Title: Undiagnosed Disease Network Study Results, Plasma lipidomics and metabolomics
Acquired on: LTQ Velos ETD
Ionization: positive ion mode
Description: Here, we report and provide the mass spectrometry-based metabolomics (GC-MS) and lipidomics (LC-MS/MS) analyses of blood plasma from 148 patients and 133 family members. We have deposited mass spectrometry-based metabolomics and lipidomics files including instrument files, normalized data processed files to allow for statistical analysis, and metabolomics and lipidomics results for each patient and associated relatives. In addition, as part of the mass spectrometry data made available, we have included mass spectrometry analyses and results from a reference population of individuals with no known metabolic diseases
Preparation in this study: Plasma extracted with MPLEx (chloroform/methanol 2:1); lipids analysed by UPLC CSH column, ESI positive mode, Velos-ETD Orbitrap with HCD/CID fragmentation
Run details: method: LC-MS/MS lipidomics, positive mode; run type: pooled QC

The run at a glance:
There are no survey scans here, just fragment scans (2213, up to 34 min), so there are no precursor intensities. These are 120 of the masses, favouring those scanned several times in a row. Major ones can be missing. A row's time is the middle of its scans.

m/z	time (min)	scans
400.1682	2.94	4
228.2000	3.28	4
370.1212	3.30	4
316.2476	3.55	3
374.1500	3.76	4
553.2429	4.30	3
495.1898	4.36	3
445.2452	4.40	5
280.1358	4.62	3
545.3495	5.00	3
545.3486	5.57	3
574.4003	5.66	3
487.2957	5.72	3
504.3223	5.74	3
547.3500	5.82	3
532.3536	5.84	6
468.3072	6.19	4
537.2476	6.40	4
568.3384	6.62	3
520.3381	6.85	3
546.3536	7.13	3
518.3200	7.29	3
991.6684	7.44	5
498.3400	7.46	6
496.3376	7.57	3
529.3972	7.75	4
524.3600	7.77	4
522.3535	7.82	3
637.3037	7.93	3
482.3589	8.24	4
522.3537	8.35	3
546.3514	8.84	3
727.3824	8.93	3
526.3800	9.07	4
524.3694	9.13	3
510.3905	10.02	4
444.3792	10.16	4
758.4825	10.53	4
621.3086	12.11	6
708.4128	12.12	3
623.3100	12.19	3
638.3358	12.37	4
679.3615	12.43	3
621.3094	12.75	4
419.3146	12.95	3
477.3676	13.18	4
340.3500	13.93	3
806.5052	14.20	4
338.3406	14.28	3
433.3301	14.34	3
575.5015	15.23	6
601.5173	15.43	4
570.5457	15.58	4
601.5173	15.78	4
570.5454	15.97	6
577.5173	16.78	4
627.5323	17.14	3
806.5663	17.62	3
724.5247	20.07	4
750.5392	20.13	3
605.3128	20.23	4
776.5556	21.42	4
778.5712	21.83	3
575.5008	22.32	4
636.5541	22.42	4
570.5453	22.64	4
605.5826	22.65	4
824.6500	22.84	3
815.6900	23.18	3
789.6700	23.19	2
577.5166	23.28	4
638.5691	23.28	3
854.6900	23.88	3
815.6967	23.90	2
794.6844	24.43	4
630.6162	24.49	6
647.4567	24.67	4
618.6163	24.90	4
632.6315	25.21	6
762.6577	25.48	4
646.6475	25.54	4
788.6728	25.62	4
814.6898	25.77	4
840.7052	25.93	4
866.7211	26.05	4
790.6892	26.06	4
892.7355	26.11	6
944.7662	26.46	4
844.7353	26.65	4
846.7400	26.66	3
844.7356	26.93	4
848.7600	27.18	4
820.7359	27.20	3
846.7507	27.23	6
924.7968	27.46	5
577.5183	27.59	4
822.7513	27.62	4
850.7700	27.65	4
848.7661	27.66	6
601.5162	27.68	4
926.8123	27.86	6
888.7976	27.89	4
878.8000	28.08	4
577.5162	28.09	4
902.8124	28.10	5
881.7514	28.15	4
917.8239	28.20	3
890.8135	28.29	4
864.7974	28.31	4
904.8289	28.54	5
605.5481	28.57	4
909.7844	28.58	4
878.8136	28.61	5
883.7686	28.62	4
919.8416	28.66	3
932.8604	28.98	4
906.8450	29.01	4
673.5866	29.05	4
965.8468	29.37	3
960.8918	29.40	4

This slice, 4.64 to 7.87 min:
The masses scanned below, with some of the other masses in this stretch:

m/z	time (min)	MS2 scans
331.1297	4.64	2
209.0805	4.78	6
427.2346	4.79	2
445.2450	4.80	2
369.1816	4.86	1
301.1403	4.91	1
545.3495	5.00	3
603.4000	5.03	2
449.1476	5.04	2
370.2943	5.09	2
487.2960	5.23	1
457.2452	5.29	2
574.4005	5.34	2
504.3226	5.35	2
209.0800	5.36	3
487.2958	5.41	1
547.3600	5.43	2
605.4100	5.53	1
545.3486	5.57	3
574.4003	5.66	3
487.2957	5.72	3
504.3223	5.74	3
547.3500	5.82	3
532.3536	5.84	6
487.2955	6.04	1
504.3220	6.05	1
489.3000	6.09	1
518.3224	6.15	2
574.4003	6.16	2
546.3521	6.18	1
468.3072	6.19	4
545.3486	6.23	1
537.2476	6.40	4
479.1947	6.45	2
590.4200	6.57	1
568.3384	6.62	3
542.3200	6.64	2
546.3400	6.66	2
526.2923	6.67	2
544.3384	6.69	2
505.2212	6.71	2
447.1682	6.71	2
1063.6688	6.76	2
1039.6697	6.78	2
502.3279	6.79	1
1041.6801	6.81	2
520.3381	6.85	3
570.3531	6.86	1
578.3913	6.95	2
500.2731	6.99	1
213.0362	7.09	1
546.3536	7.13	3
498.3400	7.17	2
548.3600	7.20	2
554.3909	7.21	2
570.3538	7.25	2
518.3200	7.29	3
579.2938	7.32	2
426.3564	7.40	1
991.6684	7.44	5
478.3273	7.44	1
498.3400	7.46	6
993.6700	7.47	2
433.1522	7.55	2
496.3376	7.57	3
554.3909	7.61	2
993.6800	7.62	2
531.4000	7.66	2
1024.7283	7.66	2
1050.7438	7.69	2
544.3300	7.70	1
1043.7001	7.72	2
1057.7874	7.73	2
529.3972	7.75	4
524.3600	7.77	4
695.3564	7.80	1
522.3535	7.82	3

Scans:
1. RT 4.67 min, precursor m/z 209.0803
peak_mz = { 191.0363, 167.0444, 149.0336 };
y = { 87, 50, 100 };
Tentative composition C11H13O4+. This scan alone may not settle the call. Some main peaks are unassigned, so the spectrum may be mixed.

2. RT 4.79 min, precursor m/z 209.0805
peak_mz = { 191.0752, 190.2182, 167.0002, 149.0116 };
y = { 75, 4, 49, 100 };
Tentative composition C11H13O4+. This scan alone may not settle the call. Some main peaks are unassigned, so the spectrum may be mixed.

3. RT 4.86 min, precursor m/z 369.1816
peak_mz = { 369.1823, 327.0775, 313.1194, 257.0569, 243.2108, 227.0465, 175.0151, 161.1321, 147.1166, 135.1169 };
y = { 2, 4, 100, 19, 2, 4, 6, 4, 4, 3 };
Tentative composition C21H25N2O4+. This scan alone may not settle the call.

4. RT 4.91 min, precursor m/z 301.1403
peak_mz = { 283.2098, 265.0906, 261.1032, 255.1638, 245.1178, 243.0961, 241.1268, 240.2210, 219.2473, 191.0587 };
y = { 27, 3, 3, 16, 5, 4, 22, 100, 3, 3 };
Ion formula C16H22NaO4+; adduct and structure open. This ion alone may not settle the call.

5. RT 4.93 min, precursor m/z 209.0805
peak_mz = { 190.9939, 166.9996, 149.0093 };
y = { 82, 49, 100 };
Tentative composition C11H13O4+. This scan alone may not settle the call. Some main peaks are unassigned, so the spectrum may be mixed.

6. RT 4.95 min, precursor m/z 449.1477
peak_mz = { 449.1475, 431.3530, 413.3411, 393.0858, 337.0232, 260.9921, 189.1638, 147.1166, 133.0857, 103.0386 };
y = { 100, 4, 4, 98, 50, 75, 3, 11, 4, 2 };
Mass differences fit C4H8 to 393.0858. Formula candidates: C20H25N4O6S+, score 0.61. The first would be C20H24N4O6S as [M+H]+. Under C20H25N4O6S+: fragments: 393.0858 C16H17N4O6S+, 337.0232 C12H9N4O6S+, 260.9921 C6H5N4O6S+, 147.1166 C11H15+.

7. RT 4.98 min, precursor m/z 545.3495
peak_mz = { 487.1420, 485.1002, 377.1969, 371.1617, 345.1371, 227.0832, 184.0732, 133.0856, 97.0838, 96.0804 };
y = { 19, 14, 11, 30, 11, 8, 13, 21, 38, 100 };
Fragments with one fitting formula: 133.0856 C6H13O3+, 96.0804 C6H10N+.

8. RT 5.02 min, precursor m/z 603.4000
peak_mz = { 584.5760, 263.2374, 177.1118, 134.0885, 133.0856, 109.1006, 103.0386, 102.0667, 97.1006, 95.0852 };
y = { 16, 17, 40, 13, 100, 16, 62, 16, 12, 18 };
Fragments with one fitting formula: 133.0856 C6H13O3+, 109.1006 C8H13+, 103.0386 C4H7O3+, 97.1006 C7H13+, 95.0852 C7H11+.

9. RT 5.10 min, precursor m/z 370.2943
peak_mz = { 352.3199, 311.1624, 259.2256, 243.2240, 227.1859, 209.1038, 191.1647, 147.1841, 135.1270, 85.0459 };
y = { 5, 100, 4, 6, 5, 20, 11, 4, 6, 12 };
Ion formula C21H40NO4+; adduct and structure open. This scan alone may not settle the call. Some main peaks are unassigned, so the spectrum may be mixed.

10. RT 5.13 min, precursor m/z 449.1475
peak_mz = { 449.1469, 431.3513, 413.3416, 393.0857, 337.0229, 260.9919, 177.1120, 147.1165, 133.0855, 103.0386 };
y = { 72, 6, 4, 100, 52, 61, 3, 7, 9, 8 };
Mass differences fit C4H8 to 393.0857. Fragments with one fitting formula: 147.1165 C11H15+, 133.0855 C6H13O3+, 103.0386 C4H7O3+.

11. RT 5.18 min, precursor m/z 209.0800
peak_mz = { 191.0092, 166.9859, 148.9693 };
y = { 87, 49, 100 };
Likely calcium adduct ion: CaC5H17N2O4+. This scan alone may not settle the call.

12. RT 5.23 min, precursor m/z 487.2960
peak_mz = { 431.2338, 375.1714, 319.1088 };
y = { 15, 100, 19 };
[M+H]+ of C29H43O4P; best candidate, uncertain: CC(C)(C)c1cc2c(c(C(C)(C)C)c1)OP(=O)(O)Oc1c(cc(C(C)(C)C)cc1C(C)(C)C)C2. Likely class: Organic phosphoric acids and derivatives.
Peaks:
  319.1088: C17H20O4P+ (C12H24 lost)
  375.1714: C21H28O4P+ (C8H16 lost)
  431.2338: C25H36O4P+ (C4H8 lost)
Chance of each structure for C29H43O4P [M+H]+:
  53% CC(C)(C)c1cc2c(c(C(C)(C)C)c1)OP(=O)(O)Oc1c(cc(C(C)(C)C)cc1C(C)(C)C)C2
  4% CC(C)(C)c1ccc2c(C(C)(C)C)c1Cc1c(C(C)(C)C)ccc(c1C(C)(C)C)OP(=O)(O)O2
  4% COP1(=O)Oc2c(cc(C(C)(C)C)cc2C(C)(C)C)-c2cc(C(C)(C)C)cc(C(C)(C)C)c2O1
  4% CC(C)(C)c1cc2c(c(C(C)(C)C)c1)Cc1c(cc(C(C)(C)C)cc1C(C)(C)C)OP(=O)(O)O2
  35% other

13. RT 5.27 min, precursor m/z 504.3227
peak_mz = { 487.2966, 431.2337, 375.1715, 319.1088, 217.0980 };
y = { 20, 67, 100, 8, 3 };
Tentative composition C29H47NO4P+.
Peaks:
  319.1088: C17H20O4P+ (C12H27N lost)
  375.1715: C21H28O4P+ (C8H19N lost)
  431.2337: C25H36O4P+ (C4H11N lost)
  487.2966: C29H44O4P+ (NH3 lost)
Chance of each structure for C29H43O4P [M+NH4]+:
  47% CC(C)(C)c1cc2c(c(C(C)(C)C)c1)OP(=O)(O)Oc1c(cc(C(C)(C)C)cc1C(C)(C)C)C2
  53% other

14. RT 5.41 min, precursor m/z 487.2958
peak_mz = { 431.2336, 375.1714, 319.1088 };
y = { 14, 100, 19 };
[M+H]+ of C29H43O4P; best candidate, uncertain: CC(C)(C)c1cc2c(c(C(C)(C)C)c1)OP(=O)(O)Oc1c(cc(C(C)(C)C)cc1C(C)(C)C)C2. Likely class: Organic phosphoric acids and derivatives.
Peaks:
  319.1088: C17H20O4P+ (C12H24 lost)
  375.1714: C21H28O4P+ (C8H16 lost)
  431.2336: C25H36O4P+ (C4H8 lost)
Chance of each structure for C29H43O4P [M+H]+:
  53% CC(C)(C)c1cc2c(c(C(C)(C)C)c1)OP(=O)(O)Oc1c(cc(C(C)(C)C)cc1C(C)(C)C)C2
  4% CC(C)(C)c1ccc2c(C(C)(C)C)c1Cc1c(C(C)(C)C)ccc(c1C(C)(C)C)OP(=O)(O)O2
  4% COP1(=O)Oc2c(cc(C(C)(C)C)cc2C(C)(C)C)-c2cc(C(C)(C)C)cc(C(C)(C)C)c2O1
  4% CC(C)(C)c1cc2c(c(C(C)(C)C)c1)Cc1c(cc(C(C)(C)C)cc1C(C)(C)C)OP(=O)(O)O2
  35% other

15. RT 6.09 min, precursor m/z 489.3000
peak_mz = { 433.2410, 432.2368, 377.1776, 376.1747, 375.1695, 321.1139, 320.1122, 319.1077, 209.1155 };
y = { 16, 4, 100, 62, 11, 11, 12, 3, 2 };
Unknown.

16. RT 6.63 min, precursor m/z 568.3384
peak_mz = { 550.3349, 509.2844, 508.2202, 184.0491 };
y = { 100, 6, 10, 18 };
Ion formula C30H51NO7P+; adduct and structure open. This scan alone may not settle the call.

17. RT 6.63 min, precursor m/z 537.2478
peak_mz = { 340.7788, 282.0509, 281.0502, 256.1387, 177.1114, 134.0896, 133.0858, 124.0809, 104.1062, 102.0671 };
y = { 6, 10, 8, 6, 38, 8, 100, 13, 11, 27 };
Fragments with one fitting formula: 133.0858 C6H13O3+, 104.1062 C5H14NO+.

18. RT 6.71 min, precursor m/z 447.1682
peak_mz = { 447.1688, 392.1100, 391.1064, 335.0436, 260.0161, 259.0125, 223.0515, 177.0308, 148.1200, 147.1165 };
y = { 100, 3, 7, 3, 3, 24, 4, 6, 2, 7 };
Mass differences fit C4H8 to 391.1064. Fragments with one fitting formula: 147.1165 C11H15+.

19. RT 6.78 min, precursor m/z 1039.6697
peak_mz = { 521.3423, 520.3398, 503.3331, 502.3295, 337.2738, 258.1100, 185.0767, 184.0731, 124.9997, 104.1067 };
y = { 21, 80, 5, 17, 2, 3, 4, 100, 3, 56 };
Tentative composition C52H101N2O14P2+. Likely class: Glycerophospholipids.
Peaks:
  104.1067: C5H14NO+
  184.0731: C5H15NO4P+

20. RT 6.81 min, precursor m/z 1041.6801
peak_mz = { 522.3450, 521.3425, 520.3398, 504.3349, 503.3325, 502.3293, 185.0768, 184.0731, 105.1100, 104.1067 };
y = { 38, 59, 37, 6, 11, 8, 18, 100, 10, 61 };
Tentative composition C52H101N2O14P2+. The selected precursor is its M+2 isotope peak.

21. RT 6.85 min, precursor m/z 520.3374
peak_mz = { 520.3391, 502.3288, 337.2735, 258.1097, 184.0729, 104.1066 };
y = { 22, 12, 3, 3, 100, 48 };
Level 3: LPC 18:2 | C26H50NO7P | [M+H]+. Double-bond position and branching are not determined.
Peaks:
  104.1066: C5H14NO+
  184.0729: C5H15NO4P+
  502.3288: C26H49NO6P+ (H2O lost)
  520.3391: C26H51NO7P+ (precursor)

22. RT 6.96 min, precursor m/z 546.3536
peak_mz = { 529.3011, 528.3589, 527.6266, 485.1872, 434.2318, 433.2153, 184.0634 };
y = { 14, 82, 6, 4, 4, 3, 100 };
Ion formula C28H53NO7P+; adduct and structure open. This scan alone may not settle the call.

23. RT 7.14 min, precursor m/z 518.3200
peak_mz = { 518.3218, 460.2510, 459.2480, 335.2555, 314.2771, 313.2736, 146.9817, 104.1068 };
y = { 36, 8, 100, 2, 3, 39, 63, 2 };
Tentatively the lipid LPC 16:0 (C24H50NO7P, [M+Na]+).
Peaks:
  146.9817: C2H5NaO4P+
  313.2736: C19H37O3+
  459.2480: C21H41NaO7P+ (C3H9N lost)
  518.3218: C24H50NNaO7P+ (precursor)

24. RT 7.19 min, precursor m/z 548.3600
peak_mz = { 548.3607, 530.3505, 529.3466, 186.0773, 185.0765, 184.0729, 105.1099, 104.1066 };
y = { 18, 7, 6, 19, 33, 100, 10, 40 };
Tentatively the lipid LPC 20:3 (C28H52NO7P, [M+H]+). The selected precursor is its M+2 isotope peak.

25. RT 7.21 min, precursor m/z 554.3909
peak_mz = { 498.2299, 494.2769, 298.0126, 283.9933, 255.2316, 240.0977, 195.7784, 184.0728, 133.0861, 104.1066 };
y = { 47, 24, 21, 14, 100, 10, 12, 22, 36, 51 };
Tentative composition C26H57N3O7P+. This scan alone may not settle the call.
Peaks:
  104.1066: C5H14NO+
  184.0728: C5H15NO4P+
  240.0977: C10H14N3O4+
  255.2316: C16H31O2+

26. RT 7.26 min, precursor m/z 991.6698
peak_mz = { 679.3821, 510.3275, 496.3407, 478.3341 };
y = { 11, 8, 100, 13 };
Tentatively the lipid LPC 16:0 (C24H50NO7P, [2M+H]+). This ion alone may not settle the call.

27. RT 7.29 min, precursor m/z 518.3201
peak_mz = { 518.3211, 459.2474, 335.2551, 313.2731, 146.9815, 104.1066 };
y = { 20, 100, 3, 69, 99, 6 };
Tentatively the lipid LPC 16:0 (C24H50NO7P, [M+Na]+).
Peaks:
  104.1066: C5H14NO+
  146.9815: C2H5NaO4P+
  313.2731: C19H37O3+
  459.2474: C21H41NaO7P+ (C3H9N lost)
  518.3211: C24H50NNaO7P+ (precursor)

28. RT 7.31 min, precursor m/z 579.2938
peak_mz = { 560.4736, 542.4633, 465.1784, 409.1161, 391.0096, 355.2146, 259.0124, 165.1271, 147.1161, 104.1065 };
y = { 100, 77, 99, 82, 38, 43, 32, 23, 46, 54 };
Fragments with one fitting formula: 165.1271 C11H17O+, 147.1161 C11H15+, 104.1065 C5H14NO+.

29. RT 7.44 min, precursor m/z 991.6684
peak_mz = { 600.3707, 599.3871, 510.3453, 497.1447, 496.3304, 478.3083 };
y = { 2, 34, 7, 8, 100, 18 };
Ion formula C48H101N2O14P2+; adduct and structure open. This scan alone may not settle the call.
Peaks:
  496.3304: C24H52NO5P2+
  510.3453: C25H54NO5P2+

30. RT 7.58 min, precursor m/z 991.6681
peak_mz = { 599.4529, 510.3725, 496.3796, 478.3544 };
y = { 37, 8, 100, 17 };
Ion formula C48H101N2O14P2+; adduct and structure open. This scan alone may not settle the call.
Peaks:
  510.3725: C36H48NO+

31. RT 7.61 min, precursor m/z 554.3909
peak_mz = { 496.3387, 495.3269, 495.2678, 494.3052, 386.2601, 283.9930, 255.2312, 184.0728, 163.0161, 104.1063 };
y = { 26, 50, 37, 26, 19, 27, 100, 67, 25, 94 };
Tentative composition C26H57N3O7P+. This scan alone may not settle the call.
Peaks:
  104.1063: C5H14NO+
  184.0728: C5H15NO4P+
  255.2312: C16H31O2+
  496.3387: C24H51NO7P+ (C2H6N2 lost)

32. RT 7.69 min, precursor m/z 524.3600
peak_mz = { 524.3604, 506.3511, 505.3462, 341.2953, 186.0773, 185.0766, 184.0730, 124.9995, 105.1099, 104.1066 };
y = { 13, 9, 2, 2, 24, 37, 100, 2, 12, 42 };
Tentative composition C26H53NO7P+. Likely class: Glycerophospholipids. The selected precursor is its M+2 isotope peak.

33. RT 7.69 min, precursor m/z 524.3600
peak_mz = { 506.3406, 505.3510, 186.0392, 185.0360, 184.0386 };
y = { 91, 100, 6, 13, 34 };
Tentative composition C26H53NO7P+. The selected precursor is its M+2 isotope peak.

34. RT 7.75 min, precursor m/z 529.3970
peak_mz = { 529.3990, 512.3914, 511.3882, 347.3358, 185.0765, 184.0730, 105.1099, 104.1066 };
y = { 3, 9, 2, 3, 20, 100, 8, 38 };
Fragments with one fitting formula: 104.1066 C5H14NO+. Formula candidates: C25H58N2O7P+, score 0.25.

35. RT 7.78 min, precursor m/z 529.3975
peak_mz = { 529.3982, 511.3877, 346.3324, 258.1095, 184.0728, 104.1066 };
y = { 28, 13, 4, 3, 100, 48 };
Mass differences fit H2O to 511.3877. Fragments with one fitting formula: 104.1066 C5H14NO+. Formula candidates: C25H58N2O7P+, score 0.13.

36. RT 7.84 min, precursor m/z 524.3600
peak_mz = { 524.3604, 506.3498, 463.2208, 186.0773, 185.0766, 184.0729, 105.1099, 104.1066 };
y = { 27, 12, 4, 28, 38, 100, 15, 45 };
Ion formula C26H53NO7P+; adduct and structure open. Likely class: Glycerophospholipids. The selected precursor is its M+2 isotope peak.

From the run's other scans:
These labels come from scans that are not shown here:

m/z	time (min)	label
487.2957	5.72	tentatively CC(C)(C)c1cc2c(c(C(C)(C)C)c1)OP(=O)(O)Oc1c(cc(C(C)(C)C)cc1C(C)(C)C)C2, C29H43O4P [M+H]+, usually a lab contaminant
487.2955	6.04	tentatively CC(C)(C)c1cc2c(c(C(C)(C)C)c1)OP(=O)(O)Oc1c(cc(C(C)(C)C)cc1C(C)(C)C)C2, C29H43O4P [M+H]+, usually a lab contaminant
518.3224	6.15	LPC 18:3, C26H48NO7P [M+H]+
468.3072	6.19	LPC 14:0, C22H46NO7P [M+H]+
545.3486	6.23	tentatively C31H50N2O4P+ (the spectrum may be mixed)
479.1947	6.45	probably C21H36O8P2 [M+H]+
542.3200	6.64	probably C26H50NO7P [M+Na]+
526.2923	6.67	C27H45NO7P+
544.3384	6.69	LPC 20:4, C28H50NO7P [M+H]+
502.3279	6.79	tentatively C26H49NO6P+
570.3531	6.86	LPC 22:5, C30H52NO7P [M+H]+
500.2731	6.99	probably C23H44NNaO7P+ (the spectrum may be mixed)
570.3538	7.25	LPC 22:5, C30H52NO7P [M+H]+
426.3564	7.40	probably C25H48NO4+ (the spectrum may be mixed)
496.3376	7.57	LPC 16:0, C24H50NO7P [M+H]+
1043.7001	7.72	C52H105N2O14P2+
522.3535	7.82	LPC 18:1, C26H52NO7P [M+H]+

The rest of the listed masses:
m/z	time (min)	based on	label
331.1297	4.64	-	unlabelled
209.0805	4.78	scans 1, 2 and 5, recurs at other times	tentatively C11H13O4+ (the spectrum may be mixed) (perhaps background, or a peak's tail)
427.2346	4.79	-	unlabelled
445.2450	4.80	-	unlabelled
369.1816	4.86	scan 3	tentatively C21H25N2O4+
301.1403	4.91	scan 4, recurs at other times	probably C16H22NaO4+ (perhaps background, or a peak's tail)
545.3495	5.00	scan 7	unlabelled
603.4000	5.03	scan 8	unlabelled
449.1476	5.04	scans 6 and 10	unlabelled
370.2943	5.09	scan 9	probably C21H40NO4+ (the spectrum may be mixed)
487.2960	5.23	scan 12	tentatively CC(C)(C)c1cc2c(c(C(C)(C)C)c1)OP(=O)(O)Oc1c(cc(C(C)(C)C)cc1C(C)(C)C)C2, C29H43O4P [M+H]+, usually a lab contaminant
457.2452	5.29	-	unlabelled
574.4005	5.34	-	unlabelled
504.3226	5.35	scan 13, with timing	probably [M+NH4]+ of the molecule that gives 487.2958 (C29H43O4P), usually a lab contaminant
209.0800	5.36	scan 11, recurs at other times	probably a calcium adduct ion (perhaps background, or a peak's tail)
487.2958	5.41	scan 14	tentatively CC(C)(C)c1cc2c(c(C(C)(C)C)c1)OP(=O)(O)Oc1c(cc(C(C)(C)C)cc1C(C)(C)C)C2, C29H43O4P [M+H]+, usually a lab contaminant
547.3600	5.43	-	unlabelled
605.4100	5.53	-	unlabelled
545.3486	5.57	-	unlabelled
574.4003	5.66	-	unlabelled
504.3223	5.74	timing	probably [M+NH4]+ of the molecule that gives 487.2957 (C29H43O4P), usually a lab contaminant
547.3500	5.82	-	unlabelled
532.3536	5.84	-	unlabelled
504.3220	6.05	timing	probably [M+NH4]+ of the molecule that gives 487.2955 (C29H43O4P), usually a lab contaminant
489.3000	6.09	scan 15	unlabelled
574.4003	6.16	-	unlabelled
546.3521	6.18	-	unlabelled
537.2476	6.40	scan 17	unlabelled
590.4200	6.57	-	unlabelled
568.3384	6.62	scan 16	probably C30H51NO7P+
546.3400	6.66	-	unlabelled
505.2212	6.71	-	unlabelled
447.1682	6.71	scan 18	unlabelled
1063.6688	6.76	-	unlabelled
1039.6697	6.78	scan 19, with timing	probably [2M+H]+ of the molecule that gives 520.3381 (LPC 18:2)
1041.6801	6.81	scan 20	perhaps an isotope peak of C52H101N2O14P2+
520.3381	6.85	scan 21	LPC 18:2, C26H50NO7P [M+H]+
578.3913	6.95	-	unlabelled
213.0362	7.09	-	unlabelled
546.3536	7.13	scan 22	probably C28H53NO7P+
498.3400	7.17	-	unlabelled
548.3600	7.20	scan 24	perhaps an isotope peak of C28H53NO7P+
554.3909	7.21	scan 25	tentatively C26H57N3O7P+
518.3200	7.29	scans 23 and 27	tentatively LPC 16:0, C24H50NO7P [M+Na]+
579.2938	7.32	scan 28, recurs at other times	unlabelled (perhaps background, or a peak's tail)
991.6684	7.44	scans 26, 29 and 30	tentatively LPC 16:0, C24H50NO7P [2M+H]+
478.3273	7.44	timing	probably [M+H-H2O]+ of the molecule that gives 991.6684 (tentatively LPC 16:0)
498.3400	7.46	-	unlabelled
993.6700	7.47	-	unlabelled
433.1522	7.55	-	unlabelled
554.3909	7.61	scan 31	tentatively C26H57N3O7P+
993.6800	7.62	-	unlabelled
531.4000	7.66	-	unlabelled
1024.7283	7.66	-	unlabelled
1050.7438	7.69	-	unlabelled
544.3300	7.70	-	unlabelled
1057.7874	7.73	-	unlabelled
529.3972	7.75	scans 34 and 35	unlabelled
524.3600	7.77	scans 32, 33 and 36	perhaps an isotope peak of C26H53NO7P+
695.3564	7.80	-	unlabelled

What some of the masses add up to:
- At 5.41 min, 2 masses probably come from one molecule, tentatively CC(C)(C)c1cc2c(c(C(C)(C)C)c1)OP(=O)(O)Oc1c(cc(C(C)(C)C)cc1C(C)(C)C)C2 (C29H43O4P), usually a lab contaminant: 487.2958 [M+H]+ and 504.3226 [M+NH4]+.
- At 5.72 min, 2 masses probably come from one molecule, tentatively CC(C)(C)c1cc2c(c(C(C)(C)C)c1)OP(=O)(O)Oc1c(cc(C(C)(C)C)cc1C(C)(C)C)C2 (C29H43O4P), usually a lab contaminant: 487.2957 [M+H]+ and 504.3223 [M+NH4]+.
- At 6.04 min, 2 masses probably come from one molecule, tentatively CC(C)(C)c1cc2c(c(C(C)(C)C)c1)OP(=O)(O)Oc1c(cc(C(C)(C)C)cc1C(C)(C)C)C2 (C29H43O4P), usually a lab contaminant: 487.2955 [M+H]+ and 504.3220 [M+NH4]+.
- At 6.85 min, 2 masses probably come from one molecule, LPC 18:2 (C26H50NO7P): 520.3381 [M+H]+ and 1039.6697 [2M+H]+.
- At 7.44 min, 2 masses probably come from one molecule, tentatively LPC 16:0 (C24H50NO7P): 991.6684 [2M+H]+ and 478.3273 [M+H-H2O]+.